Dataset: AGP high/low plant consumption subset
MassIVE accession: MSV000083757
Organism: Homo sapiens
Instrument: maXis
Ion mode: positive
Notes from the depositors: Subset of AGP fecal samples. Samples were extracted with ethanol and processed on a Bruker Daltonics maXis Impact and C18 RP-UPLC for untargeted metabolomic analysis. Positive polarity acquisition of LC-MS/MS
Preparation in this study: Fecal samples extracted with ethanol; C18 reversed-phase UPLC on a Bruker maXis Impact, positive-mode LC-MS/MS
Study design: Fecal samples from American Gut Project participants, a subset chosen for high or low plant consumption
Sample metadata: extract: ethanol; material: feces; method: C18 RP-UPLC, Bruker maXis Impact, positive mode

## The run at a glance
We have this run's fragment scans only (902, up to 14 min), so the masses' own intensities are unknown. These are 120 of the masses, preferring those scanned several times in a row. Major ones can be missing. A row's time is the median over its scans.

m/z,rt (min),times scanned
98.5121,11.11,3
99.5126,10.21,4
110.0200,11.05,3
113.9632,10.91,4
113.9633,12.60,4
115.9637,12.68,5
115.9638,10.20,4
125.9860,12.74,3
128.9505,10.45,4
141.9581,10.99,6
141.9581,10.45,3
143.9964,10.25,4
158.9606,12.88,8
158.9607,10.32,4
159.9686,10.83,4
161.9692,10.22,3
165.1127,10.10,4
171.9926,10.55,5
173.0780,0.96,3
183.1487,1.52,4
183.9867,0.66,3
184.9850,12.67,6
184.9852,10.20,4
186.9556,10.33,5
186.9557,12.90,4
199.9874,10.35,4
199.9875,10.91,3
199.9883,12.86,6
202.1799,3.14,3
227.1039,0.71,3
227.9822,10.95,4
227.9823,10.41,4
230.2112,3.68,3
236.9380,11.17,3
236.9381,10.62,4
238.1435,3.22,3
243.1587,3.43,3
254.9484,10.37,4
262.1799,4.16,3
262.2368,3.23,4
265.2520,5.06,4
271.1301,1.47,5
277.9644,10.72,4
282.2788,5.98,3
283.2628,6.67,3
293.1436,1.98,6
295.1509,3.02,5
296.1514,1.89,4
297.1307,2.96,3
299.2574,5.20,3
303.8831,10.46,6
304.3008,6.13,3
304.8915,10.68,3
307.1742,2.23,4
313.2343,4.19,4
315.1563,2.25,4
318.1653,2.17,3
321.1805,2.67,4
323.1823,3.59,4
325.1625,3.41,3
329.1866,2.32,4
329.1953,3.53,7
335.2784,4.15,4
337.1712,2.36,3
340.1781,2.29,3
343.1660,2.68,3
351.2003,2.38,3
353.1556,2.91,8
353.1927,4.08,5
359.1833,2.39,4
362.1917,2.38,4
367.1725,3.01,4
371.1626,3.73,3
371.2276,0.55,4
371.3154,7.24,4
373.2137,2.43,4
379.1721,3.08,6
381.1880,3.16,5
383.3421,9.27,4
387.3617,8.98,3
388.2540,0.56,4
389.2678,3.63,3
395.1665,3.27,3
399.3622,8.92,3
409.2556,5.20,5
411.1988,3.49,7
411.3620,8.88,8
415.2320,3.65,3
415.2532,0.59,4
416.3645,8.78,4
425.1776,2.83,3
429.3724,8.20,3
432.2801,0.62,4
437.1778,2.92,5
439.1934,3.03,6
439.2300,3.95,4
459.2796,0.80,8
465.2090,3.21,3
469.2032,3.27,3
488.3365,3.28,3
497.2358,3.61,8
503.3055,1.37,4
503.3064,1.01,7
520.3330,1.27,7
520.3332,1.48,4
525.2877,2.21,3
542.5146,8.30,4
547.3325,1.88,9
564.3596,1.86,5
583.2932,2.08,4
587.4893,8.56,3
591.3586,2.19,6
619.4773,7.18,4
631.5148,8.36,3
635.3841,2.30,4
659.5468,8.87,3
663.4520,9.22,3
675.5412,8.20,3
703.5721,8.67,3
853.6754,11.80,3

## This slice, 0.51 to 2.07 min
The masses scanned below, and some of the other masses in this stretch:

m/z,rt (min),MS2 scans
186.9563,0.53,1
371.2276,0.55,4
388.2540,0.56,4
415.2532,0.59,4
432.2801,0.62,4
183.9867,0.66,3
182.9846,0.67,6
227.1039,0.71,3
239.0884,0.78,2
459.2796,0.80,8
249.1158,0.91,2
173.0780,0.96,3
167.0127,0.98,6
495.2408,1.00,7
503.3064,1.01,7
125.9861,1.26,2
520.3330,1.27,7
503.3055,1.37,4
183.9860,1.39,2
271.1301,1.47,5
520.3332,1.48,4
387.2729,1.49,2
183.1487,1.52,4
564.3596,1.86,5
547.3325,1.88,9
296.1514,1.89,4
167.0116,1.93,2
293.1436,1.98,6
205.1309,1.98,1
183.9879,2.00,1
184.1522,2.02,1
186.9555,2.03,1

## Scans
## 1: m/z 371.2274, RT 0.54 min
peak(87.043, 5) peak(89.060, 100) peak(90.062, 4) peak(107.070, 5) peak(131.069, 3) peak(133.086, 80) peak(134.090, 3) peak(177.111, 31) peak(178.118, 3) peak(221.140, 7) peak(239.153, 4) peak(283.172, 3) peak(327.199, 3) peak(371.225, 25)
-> [M+H]+ of C16H34O9: Octaethylene glycol, OCCOCCOCCOCCOCCOCCOCCOCCO, or an isomer much like it. Likely class: Organooxygen compounds.
Assigned peaks:
  m/z 87.043 C4H7O2+
  m/z 89.060 C4H9O2+
  m/z 107.070 C4H11O3+
  m/z 133.086 C6H13O3+
  m/z 177.111 C8H17O4+ loss of C8H18O5
  m/z 371.225 precursor
Possible structures for C16H34O9 [M+H]+ (probability):
  Octaethylene glycol, OCCOCCOCCOCCOCCOCCOCCOCCO 0.46
  something else 0.54

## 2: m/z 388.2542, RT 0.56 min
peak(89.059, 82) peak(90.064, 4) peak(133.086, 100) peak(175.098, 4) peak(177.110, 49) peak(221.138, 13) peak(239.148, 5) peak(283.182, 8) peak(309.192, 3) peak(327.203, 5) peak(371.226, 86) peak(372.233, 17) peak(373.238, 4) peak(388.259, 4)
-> Comes out with scan 1, and together they fit one molecule, C16H34O9, as [M+H]+ there and [M+NH4]+ here. Tentatively Octaethylene glycol, OCCOCCOCCOCCOCCOCCOCCOCCO (C16H34O9, [M+NH4]+). Likely class: Organooxygen compounds.
Assigned peaks:
  m/z 89.059 C4H9O2+
  m/z 133.086 C6H13O3+
  m/z 177.110 C8H17O4+
  m/z 239.148 C10H23O6+ loss of C6H15NO3
  m/z 371.226 C16H35O9+ loss of NH3
Possible structures for C16H34O9 [M+NH4]+ (probability):
  Octaethylene glycol, OCCOCCOCCOCCOCCOCCOCCOCCO 0.56
  something else 0.44

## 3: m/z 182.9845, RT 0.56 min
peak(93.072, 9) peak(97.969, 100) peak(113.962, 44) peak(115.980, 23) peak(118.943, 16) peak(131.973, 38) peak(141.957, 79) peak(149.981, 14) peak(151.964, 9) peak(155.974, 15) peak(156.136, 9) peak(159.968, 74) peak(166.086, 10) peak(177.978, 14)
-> Reads as inorganic or metal-containing ion.

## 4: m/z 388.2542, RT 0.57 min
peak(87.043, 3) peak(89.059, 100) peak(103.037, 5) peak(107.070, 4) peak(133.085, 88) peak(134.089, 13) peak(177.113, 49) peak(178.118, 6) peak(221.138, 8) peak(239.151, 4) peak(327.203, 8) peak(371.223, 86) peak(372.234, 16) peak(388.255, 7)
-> Appears at about the same time as scan 1, and the two masses fit one molecule, C16H34O9, as [M+H]+ there and [M+NH4]+ here. The ion is then C16H38NO9+.
Assigned peaks:
  m/z 89.059 C4H9O2+
  m/z 107.070 C4H11O3+
  m/z 133.085 C6H13O3+
  m/z 388.255 precursor

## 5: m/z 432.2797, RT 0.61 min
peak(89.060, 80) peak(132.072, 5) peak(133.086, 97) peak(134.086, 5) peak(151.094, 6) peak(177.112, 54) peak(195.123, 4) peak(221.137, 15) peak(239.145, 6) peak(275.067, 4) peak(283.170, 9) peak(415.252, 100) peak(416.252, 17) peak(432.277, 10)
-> Likely Nonaethylene glycol, OCCOCCOCCOCCOCCOCCOCCOCCOCCO or a close isomer (C18H38O10, [M+NH4]+). Likely class: Organooxygen compounds.
Assigned peaks:
  m/z 89.060 C4H9O2+
  m/z 133.086 C6H13O3+
  m/z 221.137 C10H21O5+
  m/z 415.252 C18H39O10+ loss of NH3
  m/z 432.277 precursor
Possible structures for C18H38O10 [M+NH4]+ (probability):
  Nonaethylene glycol, OCCOCCOCCOCCOCCOCCOCCOCCOCCO 0.42
  something else 0.58

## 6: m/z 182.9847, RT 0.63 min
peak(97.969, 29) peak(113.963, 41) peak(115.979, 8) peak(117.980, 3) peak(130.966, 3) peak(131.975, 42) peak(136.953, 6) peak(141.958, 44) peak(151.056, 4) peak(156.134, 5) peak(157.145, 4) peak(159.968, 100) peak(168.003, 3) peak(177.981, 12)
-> Reads as inorganic or metal-containing ion.

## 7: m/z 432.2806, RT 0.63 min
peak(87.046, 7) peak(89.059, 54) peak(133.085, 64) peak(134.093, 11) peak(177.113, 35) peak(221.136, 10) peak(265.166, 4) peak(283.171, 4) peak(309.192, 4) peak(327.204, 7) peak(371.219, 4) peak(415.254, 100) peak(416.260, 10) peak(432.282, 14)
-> [M+NH4]+ of C18H38O10, probably Nonaethylene glycol, OCCOCCOCCOCCOCCOCCOCCOCCOCCO. Likely class: Organooxygen compounds.
Assigned peaks:
  m/z 89.059 C4H9O2+
  m/z 133.085 C6H13O3+
  m/z 221.136 C10H21O5+
  m/z 415.254 C18H39O10+ loss of NH3
  m/z 432.282 precursor
Possible structures for C18H38O10 [M+NH4]+ (probability):
  Nonaethylene glycol, OCCOCCOCCOCCOCCOCCOCCOCCOCCO 0.74
  something else 0.26

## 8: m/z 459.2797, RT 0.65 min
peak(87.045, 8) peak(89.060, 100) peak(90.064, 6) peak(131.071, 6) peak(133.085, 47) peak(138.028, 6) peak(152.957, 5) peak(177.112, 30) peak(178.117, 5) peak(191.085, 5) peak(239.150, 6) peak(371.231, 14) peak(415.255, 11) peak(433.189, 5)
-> [M+H]+ of C20H42O11, probably decaethylene glycol, OCCOCCOCCOCCOCCOCCOCCOCCOCCOCCO. Likely class: Organooxygen compounds.
Assigned peaks:
  m/z 89.060 C4H9O2+
  m/z 133.085 C6H13O3+
  m/z 177.112 C8H17O4+
  m/z 191.085 C15H11+
Possible structures for C20H42O11 [M+H]+ (probability):
  decaethylene glycol, OCCOCCOCCOCCOCCOCCOCCOCCOCCOCCO 0.79
  something else 0.21

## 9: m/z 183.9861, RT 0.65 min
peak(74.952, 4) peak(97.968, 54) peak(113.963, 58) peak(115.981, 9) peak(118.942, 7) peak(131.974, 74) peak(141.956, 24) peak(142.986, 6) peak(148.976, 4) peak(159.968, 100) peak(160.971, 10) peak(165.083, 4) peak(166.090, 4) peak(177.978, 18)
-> Reads as inorganic or metal-containing ion.

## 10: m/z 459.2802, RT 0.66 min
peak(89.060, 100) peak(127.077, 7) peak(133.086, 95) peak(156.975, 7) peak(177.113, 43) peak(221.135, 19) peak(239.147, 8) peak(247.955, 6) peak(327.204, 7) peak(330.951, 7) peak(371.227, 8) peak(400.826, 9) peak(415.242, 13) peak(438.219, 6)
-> [M+H]+ of C20H42O11, probably decaethylene glycol, OCCOCCOCCOCCOCCOCCOCCOCCOCCOCCO. Likely class: Organooxygen compounds.
Assigned peaks:
  m/z 89.060 C4H9O2+
  m/z 133.086 C6H13O3+
  m/z 239.147 C10H23O6+
  m/z 371.227 C16H35O9+ loss of C4H8O2
Possible structures for C20H42O11 [M+H]+ (probability):
  decaethylene glycol, OCCOCCOCCOCCOCCOCCOCCOCCOCCOCCO 0.80
  something else 0.20

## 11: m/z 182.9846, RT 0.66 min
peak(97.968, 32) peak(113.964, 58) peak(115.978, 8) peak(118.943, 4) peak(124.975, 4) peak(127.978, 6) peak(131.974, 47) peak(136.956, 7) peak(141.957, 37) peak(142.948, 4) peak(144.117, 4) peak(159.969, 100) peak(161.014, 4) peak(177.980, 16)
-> Reads as inorganic or metal-containing ion.

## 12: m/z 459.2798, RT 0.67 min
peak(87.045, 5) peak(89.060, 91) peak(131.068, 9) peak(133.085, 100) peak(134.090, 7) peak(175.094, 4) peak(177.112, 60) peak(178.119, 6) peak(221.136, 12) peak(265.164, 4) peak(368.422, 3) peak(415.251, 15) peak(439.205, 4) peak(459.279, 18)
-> Tentatively decaethylene glycol, OCCOCCOCCOCCOCCOCCOCCOCCOCCOCCO (C20H42O11, [M+H]+). Likely class: Organooxygen compounds.
Assigned peaks:
  m/z 89.060 C4H9O2+
  m/z 133.085 C6H13O3+
  m/z 177.112 C8H17O4+
  m/z 221.136 C10H21O5+
  m/z 265.164 C12H25O6+ loss of C8H18O5
  m/z 415.251 C18H39O10+ loss of C2H4O
  m/z 459.279 precursor
Possible structures for C20H42O11 [M+H]+ (probability):
  decaethylene glycol, OCCOCCOCCOCCOCCOCCOCCOCCOCCOCCO 0.55
  something else 0.45

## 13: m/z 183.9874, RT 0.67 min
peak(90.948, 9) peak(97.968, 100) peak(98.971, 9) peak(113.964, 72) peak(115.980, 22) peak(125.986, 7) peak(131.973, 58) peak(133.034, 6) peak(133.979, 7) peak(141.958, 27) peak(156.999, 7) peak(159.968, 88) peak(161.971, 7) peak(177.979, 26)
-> Reads as inorganic or metal-containing ion.

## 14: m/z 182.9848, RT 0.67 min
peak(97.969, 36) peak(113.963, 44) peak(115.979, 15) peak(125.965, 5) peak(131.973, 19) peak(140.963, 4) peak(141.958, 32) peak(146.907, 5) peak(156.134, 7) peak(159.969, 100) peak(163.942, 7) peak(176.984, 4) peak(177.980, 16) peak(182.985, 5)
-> Reads as inorganic or metal-containing ion.

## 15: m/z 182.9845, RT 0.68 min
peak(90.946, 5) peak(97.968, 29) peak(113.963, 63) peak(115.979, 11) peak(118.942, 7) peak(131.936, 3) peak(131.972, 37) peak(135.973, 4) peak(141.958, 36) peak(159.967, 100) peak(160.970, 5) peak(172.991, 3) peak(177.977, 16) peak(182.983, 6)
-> Reads as inorganic or metal-containing ion.

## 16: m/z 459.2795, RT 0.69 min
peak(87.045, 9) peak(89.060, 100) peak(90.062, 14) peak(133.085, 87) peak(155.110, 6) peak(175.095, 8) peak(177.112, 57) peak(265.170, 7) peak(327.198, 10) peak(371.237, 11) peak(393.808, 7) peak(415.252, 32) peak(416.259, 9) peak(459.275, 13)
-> [M+H]+ of C20H42O11, probably decaethylene glycol, OCCOCCOCCOCCOCCOCCOCCOCCOCCOCCO. Likely class: Organooxygen compounds.
Assigned peaks:
  m/z 89.060 C4H9O2+
  m/z 133.085 C6H13O3+
  m/z 175.095 C8H15O4+
  m/z 177.112 C8H17O4+
  m/z 327.198 C14H31O8+ loss of C6H12O3
  m/z 415.252 C18H39O10+ loss of C2H4O
  m/z 459.275 precursor
Possible structures for C20H42O11 [M+H]+ (probability):
  decaethylene glycol, OCCOCCOCCOCCOCCOCCOCCOCCOCCOCCO 0.82
  something else 0.18

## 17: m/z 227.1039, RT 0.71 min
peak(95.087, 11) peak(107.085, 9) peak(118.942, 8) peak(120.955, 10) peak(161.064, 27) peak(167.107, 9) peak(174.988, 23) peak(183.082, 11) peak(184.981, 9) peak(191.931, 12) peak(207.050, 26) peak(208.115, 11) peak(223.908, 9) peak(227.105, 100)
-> Small ions: 107.085 C8H11+.

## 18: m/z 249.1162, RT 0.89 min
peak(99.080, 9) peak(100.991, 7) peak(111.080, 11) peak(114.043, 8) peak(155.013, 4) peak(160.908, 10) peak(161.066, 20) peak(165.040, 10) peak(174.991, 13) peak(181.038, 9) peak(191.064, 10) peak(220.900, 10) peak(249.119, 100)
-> Small ions: 111.080 C7H11O+, 99.080 C6H11O+.

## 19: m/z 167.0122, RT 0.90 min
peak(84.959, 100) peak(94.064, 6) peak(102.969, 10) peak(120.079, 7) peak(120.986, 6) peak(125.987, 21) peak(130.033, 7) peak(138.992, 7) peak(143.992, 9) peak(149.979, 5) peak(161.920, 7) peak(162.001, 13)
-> Reads as inorganic or metal-containing ion.

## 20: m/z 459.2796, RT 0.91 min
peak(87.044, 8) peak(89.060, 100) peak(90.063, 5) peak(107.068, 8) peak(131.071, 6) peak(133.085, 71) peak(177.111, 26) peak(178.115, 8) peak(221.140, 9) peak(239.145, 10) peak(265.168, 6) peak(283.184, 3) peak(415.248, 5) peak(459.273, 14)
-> [M+H]+ of C20H42O11, probably decaethylene glycol, OCCOCCOCCOCCOCCOCCOCCOCCOCCOCCO. Likely class: Organooxygen compounds. This scan alone may not settle the call.
Assigned peaks:
  m/z 87.044 C4H7O2+
  m/z 89.060 C4H9O2+
  m/z 133.085 C6H13O3+
  m/z 177.111 C8H17O4+
  m/z 459.273 precursor
Possible structures for C20H42O11 [M+H]+ (probability):
  decaethylene glycol, OCCOCCOCCOCCOCCOCCOCCOCCOCCOCCO 0.73
  something else 0.27

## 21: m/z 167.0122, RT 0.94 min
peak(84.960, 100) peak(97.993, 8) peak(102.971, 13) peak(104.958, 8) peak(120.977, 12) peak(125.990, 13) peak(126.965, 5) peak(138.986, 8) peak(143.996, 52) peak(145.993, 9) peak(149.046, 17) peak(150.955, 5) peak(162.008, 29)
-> Reads as inorganic or metal-containing ion.

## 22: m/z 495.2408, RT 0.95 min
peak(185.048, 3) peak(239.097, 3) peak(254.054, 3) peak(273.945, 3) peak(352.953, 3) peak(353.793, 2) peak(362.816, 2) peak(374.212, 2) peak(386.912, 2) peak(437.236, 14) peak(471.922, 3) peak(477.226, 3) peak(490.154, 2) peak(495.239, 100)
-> Tentative composition C20H40NaO12+. This scan alone may not settle the call.

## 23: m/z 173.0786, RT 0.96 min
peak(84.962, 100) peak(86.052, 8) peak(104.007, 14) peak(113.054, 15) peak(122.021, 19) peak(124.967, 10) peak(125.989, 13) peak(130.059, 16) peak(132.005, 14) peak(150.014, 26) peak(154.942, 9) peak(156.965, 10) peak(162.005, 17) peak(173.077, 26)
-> Tentative composition C6H14NaO4+. The call may need more than this one scan. Some main peaks are unassigned, so the spectrum may be mixed.

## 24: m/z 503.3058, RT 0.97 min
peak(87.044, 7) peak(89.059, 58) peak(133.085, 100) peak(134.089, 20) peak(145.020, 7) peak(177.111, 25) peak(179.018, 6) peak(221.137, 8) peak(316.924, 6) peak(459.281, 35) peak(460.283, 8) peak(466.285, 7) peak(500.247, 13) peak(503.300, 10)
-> [M+H]+ of C22H46O12, probably undecaethylene glycol, OCCOCCOCCOCCOCCOCCOCCOCCOCCOCCOCCO. Likely class: Organooxygen compounds. This scan alone may not settle the call.
Assigned peaks:
  m/z 87.044 C4H7O2+
  m/z 89.059 C4H9O2+
  m/z 133.085 C6H13O3+
  m/z 177.111 C8H17O4+
  m/z 179.018 C5H7O7+
  m/z 221.137 C10H21O5+
  m/z 503.300 precursor
Possible structures for C22H46O12 [M+H]+ (probability):
  undecaethylene glycol, OCCOCCOCCOCCOCCOCCOCCOCCOCCOCCOCCO 0.78
  something else 0.22

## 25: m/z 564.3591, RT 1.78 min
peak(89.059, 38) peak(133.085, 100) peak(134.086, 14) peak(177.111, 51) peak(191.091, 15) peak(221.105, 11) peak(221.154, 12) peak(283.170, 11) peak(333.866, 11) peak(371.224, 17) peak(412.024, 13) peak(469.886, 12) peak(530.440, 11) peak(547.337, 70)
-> Small ions: 133.085 C6H13O3+, 89.059 C4H9O2+.

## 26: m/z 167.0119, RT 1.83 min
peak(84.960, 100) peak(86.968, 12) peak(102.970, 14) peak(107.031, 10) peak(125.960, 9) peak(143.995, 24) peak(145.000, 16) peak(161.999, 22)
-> Reads as inorganic or metal-containing ion.

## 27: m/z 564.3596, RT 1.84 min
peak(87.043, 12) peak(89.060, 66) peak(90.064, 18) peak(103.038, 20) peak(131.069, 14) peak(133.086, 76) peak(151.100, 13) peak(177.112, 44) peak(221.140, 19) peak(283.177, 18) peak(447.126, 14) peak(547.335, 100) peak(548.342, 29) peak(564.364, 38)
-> Composition C24H54NO13+; not identified further. This scan alone may not settle the call.

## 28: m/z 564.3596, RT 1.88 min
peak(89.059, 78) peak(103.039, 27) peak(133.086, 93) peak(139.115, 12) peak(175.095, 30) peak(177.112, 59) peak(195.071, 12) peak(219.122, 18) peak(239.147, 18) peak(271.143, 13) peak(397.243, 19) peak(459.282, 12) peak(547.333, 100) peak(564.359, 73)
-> Composition C24H54NO13+; not identified further.

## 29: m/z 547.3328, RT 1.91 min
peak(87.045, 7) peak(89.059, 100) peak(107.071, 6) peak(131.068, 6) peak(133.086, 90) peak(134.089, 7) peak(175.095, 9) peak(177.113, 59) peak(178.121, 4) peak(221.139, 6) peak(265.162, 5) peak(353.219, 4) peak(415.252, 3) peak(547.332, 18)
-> [M+H]+ of C24H50O13, probably dodecaethylene glycol, OCCOCCOCCOCCOCCOCCOCCOCCOCCOCCOCCOCCO. This scan alone may not settle the call.
Assigned peaks:
  m/z 89.059 C4H9O2+
  m/z 133.086 C6H13O3+
  m/z 175.095 C8H15O4+
  m/z 265.162 C12H25O6+
  m/z 547.332 precursor
Possible structures for C24H50O13 [M+H]+ (probability):
  dodecaethylene glycol, OCCOCCOCCOCCOCCOCCOCCOCCOCCOCCOCCOCCO 0.77
  OCCOCCOCCOCCOCCOCCCCOCCOCCOCCOCCOCCOO 0.06
  something else 0.17

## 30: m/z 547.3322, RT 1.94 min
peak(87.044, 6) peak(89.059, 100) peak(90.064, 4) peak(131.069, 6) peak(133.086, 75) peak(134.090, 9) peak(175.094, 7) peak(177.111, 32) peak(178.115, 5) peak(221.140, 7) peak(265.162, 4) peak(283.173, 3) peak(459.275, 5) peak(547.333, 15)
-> Tentatively dodecaethylene glycol, OCCOCCOCCOCCOCCOCCOCCOCCOCCOCCOCCOCCO (C24H50O13, [M+H]+). Likely class: Organooxygen compounds.
Assigned peaks:
  m/z 87.044 C4H7O2+
  m/z 89.059 C4H9O2+
  m/z 131.069 C6H11O3+
  m/z 133.086 C6H13O3+
  m/z 177.111 C8H17O4+
  m/z 547.333 precursor
Possible structures for C24H50O13 [M+H]+ (probability):
  dodecaethylene glycol, OCCOCCOCCOCCOCCOCCOCCOCCOCCOCCOCCOCCO 0.70
  something else 0.30

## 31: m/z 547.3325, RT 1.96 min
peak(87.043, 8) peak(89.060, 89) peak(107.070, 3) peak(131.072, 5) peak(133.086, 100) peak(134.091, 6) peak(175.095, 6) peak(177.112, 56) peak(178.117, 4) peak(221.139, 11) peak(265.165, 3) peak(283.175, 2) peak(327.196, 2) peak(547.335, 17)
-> Tentatively dodecaethylene glycol, OCCOCCOCCOCCOCCOCCOCCOCCOCCOCCOCCOCCO (C24H50O13, [M+H]+). Likely class: Organooxygen compounds.
Assigned peaks:
  m/z 87.043 C4H7O2+
  m/z 89.060 C4H9O2+
  m/z 133.086 C6H13O3+
  m/z 177.112 C8H17O4+
  m/z 547.335 precursor
Possible structures for C24H50O13 [M+H]+ (probability):
  dodecaethylene glycol, OCCOCCOCCOCCOCCOCCOCCOCCOCCOCCOCCOCCO 0.69
  something else 0.31

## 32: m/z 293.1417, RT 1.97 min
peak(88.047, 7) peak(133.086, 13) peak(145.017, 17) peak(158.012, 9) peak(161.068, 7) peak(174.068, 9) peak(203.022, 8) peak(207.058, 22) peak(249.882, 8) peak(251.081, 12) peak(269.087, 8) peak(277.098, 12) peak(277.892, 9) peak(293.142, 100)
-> Small ions: 133.086 C6H13O3+.

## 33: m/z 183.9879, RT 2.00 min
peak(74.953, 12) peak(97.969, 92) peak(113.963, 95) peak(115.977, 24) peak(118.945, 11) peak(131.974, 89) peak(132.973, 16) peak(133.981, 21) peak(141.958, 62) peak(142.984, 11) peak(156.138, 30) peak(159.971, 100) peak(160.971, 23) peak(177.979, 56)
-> Reads as inorganic or metal-containing ion.

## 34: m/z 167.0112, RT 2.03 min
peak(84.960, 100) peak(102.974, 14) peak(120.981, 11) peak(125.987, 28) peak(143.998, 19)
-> Reads as inorganic or metal-containing ion.

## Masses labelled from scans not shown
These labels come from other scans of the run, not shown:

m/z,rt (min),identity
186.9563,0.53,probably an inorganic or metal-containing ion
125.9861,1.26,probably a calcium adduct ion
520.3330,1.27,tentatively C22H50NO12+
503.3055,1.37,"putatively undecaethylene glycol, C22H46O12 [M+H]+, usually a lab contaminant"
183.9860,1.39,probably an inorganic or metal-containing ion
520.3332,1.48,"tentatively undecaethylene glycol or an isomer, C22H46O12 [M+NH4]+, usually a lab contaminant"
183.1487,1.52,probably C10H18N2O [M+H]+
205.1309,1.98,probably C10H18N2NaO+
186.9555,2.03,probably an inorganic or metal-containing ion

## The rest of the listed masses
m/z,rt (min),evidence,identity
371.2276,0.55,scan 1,"Octaethylene glycol or an isomer, C16H34O9 [M+H]+, usually a lab contaminant"
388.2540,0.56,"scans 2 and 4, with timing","probably [M+NH4]+ of the molecule that gives 371.2276 (Octaethylene glycol or an isomer), usually a lab contaminant"
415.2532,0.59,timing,"probably [M+H]+ of the molecule that gives 432.2801 (likely Nonaethylene glycol or an isomer), usually a lab contaminant"
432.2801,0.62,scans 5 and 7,"likely Nonaethylene glycol or an isomer, C18H38O10 [M+NH4]+, usually a lab contaminant"
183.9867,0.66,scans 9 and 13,probably an inorganic or metal-containing ion
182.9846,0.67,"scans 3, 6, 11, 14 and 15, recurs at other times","probably an inorganic or metal-containing ion (perhaps background, or a peak's tail)"
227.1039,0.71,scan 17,no label
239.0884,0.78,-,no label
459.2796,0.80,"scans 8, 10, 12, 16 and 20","likely decaethylene glycol, C20H42O11 [M+H]+, usually a lab contaminant"
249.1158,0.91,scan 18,no label
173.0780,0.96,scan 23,tentatively C6H14NaO4+ (the spectrum may be mixed)
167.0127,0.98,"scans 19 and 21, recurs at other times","probably an inorganic or metal-containing ion (perhaps background, or a peak's tail)"
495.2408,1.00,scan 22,tentatively C20H40NaO12+
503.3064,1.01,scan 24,"likely undecaethylene glycol, C22H46O12 [M+H]+, usually a lab contaminant"
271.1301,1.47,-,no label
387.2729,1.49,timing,probably [2M+Na]+ of the molecule that gives 183.1487 (C10H18N2O)
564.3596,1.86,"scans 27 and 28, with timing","probably [M+NH4]+ of the molecule that gives 547.3325 (likely dodecaethylene glycol), usually a lab contaminant"
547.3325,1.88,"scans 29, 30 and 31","likely dodecaethylene glycol, C24H50O13 [M+H]+, usually a lab contaminant"
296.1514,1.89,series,"probably a PEG-type polymer or detergent, in a series 44.026 Da apart in neutral mass"
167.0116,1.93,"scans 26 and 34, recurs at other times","probably an inorganic or metal-containing ion (perhaps background, or a peak's tail)"
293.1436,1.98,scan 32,no label
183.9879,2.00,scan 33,probably an inorganic or metal-containing ion
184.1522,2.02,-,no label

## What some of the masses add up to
- At 0.55 min, 2 masses probably come from one molecule, Octaethylene glycol or an isomer (C16H34O9), usually a lab contaminant: 371.2276 [M+H]+ and 388.2540 [M+NH4]+.
- At 0.62 min, 2 masses probably come from one molecule, likely Nonaethylene glycol or an isomer (C18H38O10), usually a lab contaminant: 432.2801 [M+NH4]+ and 415.2532 [M+H]+.
- At 1.52 min, 2 masses probably come from one molecule, C10H18N2O: 183.1487 [M+H]+ and 387.2729 [2M+Na]+.
- At 1.88 min, 2 masses probably come from one molecule, likely dodecaethylene glycol (C24H50O13), usually a lab contaminant: 547.3325 [M+H]+ and 564.3596 [M+NH4]+.